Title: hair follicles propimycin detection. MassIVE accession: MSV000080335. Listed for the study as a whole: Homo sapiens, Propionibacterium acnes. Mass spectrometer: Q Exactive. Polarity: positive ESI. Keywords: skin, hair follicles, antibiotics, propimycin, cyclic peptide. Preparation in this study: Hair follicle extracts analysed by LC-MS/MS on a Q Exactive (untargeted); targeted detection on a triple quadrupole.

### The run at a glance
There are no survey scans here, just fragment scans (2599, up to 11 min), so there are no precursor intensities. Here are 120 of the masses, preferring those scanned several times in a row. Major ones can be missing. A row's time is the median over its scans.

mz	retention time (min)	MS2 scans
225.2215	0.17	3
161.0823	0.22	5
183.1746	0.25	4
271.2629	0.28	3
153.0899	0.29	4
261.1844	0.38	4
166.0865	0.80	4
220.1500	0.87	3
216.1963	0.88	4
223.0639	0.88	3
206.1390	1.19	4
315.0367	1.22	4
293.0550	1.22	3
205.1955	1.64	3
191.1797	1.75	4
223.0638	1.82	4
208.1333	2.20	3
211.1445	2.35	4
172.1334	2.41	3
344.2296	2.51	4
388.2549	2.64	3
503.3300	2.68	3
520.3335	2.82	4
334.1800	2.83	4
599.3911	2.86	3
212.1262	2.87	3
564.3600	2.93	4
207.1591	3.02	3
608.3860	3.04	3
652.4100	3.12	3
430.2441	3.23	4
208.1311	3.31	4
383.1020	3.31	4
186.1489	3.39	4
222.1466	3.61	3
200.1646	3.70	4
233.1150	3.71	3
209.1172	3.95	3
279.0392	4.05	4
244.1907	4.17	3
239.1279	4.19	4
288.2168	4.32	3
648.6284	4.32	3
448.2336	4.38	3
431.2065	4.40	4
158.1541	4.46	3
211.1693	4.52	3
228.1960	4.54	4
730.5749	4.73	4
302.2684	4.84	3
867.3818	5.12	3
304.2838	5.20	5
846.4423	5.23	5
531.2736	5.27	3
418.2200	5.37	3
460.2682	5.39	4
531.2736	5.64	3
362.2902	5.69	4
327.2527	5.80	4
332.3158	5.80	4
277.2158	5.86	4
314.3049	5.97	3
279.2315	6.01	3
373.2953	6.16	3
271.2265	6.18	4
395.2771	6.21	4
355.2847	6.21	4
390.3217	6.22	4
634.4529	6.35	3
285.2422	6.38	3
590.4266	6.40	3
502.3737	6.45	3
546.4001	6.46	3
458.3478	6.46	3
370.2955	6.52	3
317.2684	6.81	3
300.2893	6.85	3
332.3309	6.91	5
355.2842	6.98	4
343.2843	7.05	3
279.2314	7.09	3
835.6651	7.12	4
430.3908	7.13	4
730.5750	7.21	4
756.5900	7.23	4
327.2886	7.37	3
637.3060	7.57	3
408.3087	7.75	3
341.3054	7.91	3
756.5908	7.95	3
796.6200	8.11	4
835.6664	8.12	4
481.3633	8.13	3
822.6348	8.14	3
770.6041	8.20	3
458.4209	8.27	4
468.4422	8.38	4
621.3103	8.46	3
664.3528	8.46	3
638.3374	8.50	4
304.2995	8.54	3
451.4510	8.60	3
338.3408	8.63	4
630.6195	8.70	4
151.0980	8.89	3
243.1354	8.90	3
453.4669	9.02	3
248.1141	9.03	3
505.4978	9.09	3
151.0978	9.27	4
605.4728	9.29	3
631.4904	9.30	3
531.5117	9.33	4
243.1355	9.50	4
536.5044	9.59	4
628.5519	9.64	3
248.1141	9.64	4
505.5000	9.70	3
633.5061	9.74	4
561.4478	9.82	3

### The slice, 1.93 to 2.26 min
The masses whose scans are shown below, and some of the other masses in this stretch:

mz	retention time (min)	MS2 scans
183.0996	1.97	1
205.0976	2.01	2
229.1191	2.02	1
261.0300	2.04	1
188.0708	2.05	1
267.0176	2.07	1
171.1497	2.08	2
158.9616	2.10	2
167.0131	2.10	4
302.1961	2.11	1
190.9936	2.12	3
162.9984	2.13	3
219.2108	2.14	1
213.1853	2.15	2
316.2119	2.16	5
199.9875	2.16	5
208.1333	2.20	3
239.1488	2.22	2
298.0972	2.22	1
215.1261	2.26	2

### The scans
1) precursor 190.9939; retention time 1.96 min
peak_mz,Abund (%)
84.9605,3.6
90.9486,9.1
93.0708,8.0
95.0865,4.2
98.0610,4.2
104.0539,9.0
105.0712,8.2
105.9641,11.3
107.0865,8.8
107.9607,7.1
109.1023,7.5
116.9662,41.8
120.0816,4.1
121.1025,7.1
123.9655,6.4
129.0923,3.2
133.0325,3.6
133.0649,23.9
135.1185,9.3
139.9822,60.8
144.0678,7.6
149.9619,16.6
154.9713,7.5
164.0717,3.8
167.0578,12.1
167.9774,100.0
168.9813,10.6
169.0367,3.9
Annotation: Reads as inorganic or metal-containing ion. (p = 0.80)

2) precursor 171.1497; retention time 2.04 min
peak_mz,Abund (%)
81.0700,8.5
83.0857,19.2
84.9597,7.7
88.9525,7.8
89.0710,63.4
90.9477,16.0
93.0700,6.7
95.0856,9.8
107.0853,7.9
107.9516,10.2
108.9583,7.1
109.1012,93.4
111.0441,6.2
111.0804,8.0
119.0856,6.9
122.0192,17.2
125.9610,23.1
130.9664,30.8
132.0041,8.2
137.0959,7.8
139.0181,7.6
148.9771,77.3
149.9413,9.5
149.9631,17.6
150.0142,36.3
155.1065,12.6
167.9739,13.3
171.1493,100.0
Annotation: Ion formula probably C9H19N2O+.

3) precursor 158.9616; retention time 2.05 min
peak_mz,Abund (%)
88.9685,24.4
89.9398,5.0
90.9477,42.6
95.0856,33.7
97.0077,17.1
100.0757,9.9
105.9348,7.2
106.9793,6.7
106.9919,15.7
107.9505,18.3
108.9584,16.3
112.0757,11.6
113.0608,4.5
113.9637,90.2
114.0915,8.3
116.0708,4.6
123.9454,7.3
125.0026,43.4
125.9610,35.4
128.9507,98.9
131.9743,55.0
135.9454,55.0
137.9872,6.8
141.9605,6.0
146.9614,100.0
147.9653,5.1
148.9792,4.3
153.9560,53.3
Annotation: Reads as salt cluster ion. (p = 0.80)

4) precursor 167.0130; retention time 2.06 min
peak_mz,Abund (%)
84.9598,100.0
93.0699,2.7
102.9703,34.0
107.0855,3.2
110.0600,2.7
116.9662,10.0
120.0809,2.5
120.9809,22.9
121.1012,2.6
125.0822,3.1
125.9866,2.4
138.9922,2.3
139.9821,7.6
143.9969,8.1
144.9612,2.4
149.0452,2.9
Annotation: Reads as inorganic or metal-containing ion. (p = 0.80)

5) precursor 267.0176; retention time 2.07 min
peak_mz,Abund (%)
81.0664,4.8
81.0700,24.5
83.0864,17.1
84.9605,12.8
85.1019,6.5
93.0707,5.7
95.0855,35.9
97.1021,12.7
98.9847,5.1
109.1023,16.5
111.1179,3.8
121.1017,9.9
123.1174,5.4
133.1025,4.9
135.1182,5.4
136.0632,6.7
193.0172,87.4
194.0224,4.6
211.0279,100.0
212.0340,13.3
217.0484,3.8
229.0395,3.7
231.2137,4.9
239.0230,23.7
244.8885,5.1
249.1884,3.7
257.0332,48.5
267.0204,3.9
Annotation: Precursor loses CO to 239.0230, C2H2O3 to 193.0172. Low-mass fragments fit 83.0864 C6H11+, 81.0700 C6H9+.

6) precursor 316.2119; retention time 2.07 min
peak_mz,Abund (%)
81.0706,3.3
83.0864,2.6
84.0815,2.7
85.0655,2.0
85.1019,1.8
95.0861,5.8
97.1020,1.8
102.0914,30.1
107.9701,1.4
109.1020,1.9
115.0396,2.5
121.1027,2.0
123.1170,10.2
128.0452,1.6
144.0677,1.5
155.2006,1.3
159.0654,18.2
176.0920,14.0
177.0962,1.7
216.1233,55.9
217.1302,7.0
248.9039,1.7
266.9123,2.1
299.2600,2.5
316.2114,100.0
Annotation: [M+H]+ of C16H29NO5; best candidate, uncertain: COC(=O)CCC(=O)OCCN1C(C)(C)CC(O)CC1(C)C. (p = 0.63).
Fragment ions:
81.0706 C6H9+
83.0864 C6H11+
84.0815 C5H10N+
95.0861 C7H11+
102.0914 C5H12NO+
115.0396 C5H7O3+
159.0654 C7H11O4+
176.0920 C7H14NO4+
216.1233 C10H18NO4+
316.2114 C16H30NO5+ (precursor)
Chance of each structure for C16H29NO5 [M+H]+:
COC(=O)CCC(=O)OCCN1C(C)(C)CC(O)CC1(C)C: 0.63
C=C(CC(=O)OC)OOCCN1C(C)(C)CC(O)CC1(C)C: 0.06
COC(=O)CCC(=O)OCCN1C(C)(C)CCC(O)C1(C)C: 0.03
other: 0.28

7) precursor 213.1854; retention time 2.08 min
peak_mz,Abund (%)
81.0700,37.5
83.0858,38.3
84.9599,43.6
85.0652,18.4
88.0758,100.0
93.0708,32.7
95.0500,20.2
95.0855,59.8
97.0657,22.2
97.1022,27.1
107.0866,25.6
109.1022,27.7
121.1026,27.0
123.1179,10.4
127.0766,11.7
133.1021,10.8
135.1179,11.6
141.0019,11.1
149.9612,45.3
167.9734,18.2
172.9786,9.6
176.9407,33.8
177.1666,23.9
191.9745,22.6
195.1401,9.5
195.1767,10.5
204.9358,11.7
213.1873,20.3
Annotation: Ion C13H25O2+, likely [M+H]+ of C13H24O2; structure open.

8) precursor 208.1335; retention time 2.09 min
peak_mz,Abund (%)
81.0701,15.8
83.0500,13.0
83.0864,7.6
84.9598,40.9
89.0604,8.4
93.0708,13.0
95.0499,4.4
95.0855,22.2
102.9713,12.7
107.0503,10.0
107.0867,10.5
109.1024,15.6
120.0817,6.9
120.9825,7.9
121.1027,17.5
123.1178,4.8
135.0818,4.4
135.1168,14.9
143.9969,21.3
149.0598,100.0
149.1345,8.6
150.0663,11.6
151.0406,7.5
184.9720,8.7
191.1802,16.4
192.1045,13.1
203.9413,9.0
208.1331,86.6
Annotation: Ion C12H18NO2+, likely [M]+ of C12H18NO2; structure open. (p = 0.72).
Fragment ions:
81.0701 C6H9+
83.0500 C5H7O+
83.0864 C6H11+
93.0708 C7H9+
95.0499 C6H7O+
95.0855 C7H11+
120.0817 C8H10N+ loss of C4H8O2
149.0598 C9H9O2+ loss of C3H9N
208.1331 C12H18NO2+ (precursor)

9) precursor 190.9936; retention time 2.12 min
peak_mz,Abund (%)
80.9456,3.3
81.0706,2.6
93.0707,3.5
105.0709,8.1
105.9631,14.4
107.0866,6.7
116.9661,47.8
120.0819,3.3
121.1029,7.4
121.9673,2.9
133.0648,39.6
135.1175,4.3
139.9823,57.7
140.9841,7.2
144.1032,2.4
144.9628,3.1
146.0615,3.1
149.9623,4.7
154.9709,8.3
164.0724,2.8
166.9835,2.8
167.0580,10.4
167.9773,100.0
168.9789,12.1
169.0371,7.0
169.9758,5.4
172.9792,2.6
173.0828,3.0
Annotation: Reads as inorganic or metal-containing ion. (p = 0.80)

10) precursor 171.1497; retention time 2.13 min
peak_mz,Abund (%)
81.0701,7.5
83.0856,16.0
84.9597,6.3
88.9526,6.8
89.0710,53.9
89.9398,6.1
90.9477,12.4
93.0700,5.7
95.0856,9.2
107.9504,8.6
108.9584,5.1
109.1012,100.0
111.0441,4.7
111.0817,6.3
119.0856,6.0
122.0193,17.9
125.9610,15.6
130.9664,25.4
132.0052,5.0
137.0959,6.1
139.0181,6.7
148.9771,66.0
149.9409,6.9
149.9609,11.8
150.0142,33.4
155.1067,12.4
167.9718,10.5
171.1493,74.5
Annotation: Ion formula probably C9H19N2O+.

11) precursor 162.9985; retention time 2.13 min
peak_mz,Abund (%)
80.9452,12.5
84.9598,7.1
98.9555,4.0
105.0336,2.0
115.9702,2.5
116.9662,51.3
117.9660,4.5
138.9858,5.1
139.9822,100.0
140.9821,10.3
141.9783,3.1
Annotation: Reads as inorganic or metal-containing ion. (p = 0.80)

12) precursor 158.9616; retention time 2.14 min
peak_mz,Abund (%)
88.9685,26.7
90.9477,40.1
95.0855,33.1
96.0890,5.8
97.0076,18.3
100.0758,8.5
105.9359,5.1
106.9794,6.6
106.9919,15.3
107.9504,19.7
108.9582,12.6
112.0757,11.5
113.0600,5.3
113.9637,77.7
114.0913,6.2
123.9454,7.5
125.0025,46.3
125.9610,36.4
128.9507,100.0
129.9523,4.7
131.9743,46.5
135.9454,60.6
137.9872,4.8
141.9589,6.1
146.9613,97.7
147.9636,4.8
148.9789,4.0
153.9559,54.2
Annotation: Reads as salt cluster ion. (p = 0.80)

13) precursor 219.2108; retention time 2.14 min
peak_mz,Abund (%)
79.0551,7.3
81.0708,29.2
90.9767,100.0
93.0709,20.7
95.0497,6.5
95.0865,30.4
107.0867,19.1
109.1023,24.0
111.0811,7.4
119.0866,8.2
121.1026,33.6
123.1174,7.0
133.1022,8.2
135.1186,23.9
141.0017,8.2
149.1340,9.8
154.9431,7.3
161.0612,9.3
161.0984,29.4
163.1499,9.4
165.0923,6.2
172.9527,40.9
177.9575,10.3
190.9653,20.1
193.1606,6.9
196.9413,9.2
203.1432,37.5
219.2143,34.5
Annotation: Composition C16H27+; not identified further. A better scan would help confirm this.

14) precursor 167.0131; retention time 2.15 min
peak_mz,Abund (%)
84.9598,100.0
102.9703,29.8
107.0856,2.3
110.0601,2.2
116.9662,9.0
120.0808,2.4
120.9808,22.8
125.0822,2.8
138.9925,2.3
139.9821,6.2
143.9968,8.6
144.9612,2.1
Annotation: Reads as inorganic or metal-containing ion. (p = 0.80)

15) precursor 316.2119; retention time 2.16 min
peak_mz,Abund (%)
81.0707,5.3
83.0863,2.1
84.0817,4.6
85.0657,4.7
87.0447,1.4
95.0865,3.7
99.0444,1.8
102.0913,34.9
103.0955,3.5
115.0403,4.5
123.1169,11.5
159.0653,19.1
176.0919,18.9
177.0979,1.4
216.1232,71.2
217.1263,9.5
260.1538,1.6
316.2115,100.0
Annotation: [M+H]+ of C16H29NO5; best candidate, uncertain: COC(=O)CCC(=O)OCCN1C(C)(C)CC(O)CC1(C)C. (p = 0.64).
Fragment ions:
81.0707 C6H9+
84.0817 C5H10N+
85.0657 C5H9O+
95.0865 C7H11+
102.0913 C5H12NO+
159.0653 C7H11O4+
176.0919 C7H14NO4+
216.1232 C10H18NO4+
316.2115 C16H30NO5+ (precursor)
Chance of each structure for C16H29NO5 [M+H]+:
COC(=O)CCC(=O)OCCN1C(C)(C)CC(O)CC1(C)C: 0.64
C=C(CC(=O)OC)OOCCN1C(C)(C)CC(O)CC1(C)C: 0.06
COC(=O)CCC(=O)OCCN1C(C)(C)CCC(O)C1(C)C: 0.03
other: 0.27

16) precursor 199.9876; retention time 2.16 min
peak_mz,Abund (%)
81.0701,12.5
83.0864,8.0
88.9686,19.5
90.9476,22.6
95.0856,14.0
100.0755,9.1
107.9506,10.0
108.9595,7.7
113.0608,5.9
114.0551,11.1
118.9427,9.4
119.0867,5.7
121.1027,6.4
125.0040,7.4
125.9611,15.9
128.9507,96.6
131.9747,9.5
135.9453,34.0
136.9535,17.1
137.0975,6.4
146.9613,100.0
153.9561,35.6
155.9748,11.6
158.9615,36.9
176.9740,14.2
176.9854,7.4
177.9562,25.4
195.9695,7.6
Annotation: Reads as inorganic or metal-containing ion. (p = 0.80)

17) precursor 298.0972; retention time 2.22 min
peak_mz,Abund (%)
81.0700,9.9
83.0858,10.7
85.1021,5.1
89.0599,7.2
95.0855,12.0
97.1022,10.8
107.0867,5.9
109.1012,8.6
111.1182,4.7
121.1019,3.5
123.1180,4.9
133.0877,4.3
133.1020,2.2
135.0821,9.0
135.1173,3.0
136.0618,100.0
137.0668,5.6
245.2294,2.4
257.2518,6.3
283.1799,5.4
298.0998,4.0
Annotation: Ion C11H16N5O3S+, likely [M+H]+ of C11H15N5O3S; structure open. (p = 0.81). Likely class: 5'-deoxyribonucleosides.
Fragment ions:
81.0700 C6H9+
83.0858 C6H11+
85.1021 C6H13+
95.0855 C7H11+
109.1012 C8H13+
136.0618 C5H6N5+
298.0998 C11H16N5O3S+ (precursor)
Chance of each structure for C11H15N5O3S [M+H]+:
5'-methylthioadenosine, CSCC1OC(n2cnc3c(N)ncnc32)C(O)C1O: 0.26
CSC1C(O)C(CO)OC1n1cnc2c(N)ncnc21: 0.10
CC(O)C1OC(n2cnc3c(N)ncnc32)C(S)C1O: 0.04
other: 0.60

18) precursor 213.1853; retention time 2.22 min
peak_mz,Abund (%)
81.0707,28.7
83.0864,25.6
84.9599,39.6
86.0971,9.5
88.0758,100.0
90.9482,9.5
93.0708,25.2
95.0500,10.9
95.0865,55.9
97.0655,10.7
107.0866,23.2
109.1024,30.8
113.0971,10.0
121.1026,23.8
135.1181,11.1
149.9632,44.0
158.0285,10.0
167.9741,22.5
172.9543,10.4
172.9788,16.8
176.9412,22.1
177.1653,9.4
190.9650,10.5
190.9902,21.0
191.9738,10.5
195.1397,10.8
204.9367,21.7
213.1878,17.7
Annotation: Ion C13H25O2+, likely [M+H]+ of C13H24O2; structure open. Some main peaks are unassigned, so the spectrum may be mixed.

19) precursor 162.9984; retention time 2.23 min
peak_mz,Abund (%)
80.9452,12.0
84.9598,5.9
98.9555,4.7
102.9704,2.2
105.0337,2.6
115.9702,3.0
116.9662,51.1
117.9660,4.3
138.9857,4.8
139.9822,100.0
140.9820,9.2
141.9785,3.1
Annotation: Reads as inorganic or metal-containing ion. (p = 0.80)

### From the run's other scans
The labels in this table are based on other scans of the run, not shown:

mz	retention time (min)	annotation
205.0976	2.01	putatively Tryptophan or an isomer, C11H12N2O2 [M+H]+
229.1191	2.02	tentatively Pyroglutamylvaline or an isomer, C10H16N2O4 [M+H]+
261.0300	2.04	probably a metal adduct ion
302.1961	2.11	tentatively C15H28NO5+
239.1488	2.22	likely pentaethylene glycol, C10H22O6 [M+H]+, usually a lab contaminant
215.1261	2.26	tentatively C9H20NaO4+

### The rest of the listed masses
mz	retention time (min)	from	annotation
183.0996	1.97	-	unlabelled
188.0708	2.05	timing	probably [M+H-NH3]+ of the molecule that gives 205.0976 (putatively Tryptophan or an isomer)
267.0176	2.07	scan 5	unlabelled
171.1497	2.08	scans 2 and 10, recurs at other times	tentatively C9H19N2O+ (perhaps background, or a peak's tail)
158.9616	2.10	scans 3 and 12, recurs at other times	probably a salt cluster ion (perhaps background, or a peak's tail)
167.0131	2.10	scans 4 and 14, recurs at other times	probably an inorganic or metal-containing ion (perhaps background, or a peak's tail)
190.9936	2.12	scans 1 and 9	probably an inorganic or metal-containing ion
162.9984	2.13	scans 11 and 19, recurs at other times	probably an inorganic or metal-containing ion (perhaps background, or a peak's tail)
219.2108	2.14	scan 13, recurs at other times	probably C16H27+ (perhaps background, or a peak's tail)
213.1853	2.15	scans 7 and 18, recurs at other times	probably C13H24O2 [M+H]+ (perhaps background, or a peak's tail)
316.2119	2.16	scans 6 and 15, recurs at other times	tentatively COC(=O)CCC(=O)OCCN1C(C)(C)CC(O)CC1(C)C, C16H29NO5 [M+H]+, usually a lab contaminant (perhaps background, or a peak's tail)
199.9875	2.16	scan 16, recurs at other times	probably an inorganic or metal-containing ion (perhaps background, or a peak's tail)
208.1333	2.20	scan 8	probably C12H18NO2 [M]+
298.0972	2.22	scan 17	probably C11H15N5O3S [M+H]+

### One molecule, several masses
- At 2.01 min, 2 masses probably come from one molecule, putatively Tryptophan or an isomer (C11H12N2O2): 205.0976 [M+H]+ and 188.0708 [M+H-NH3]+.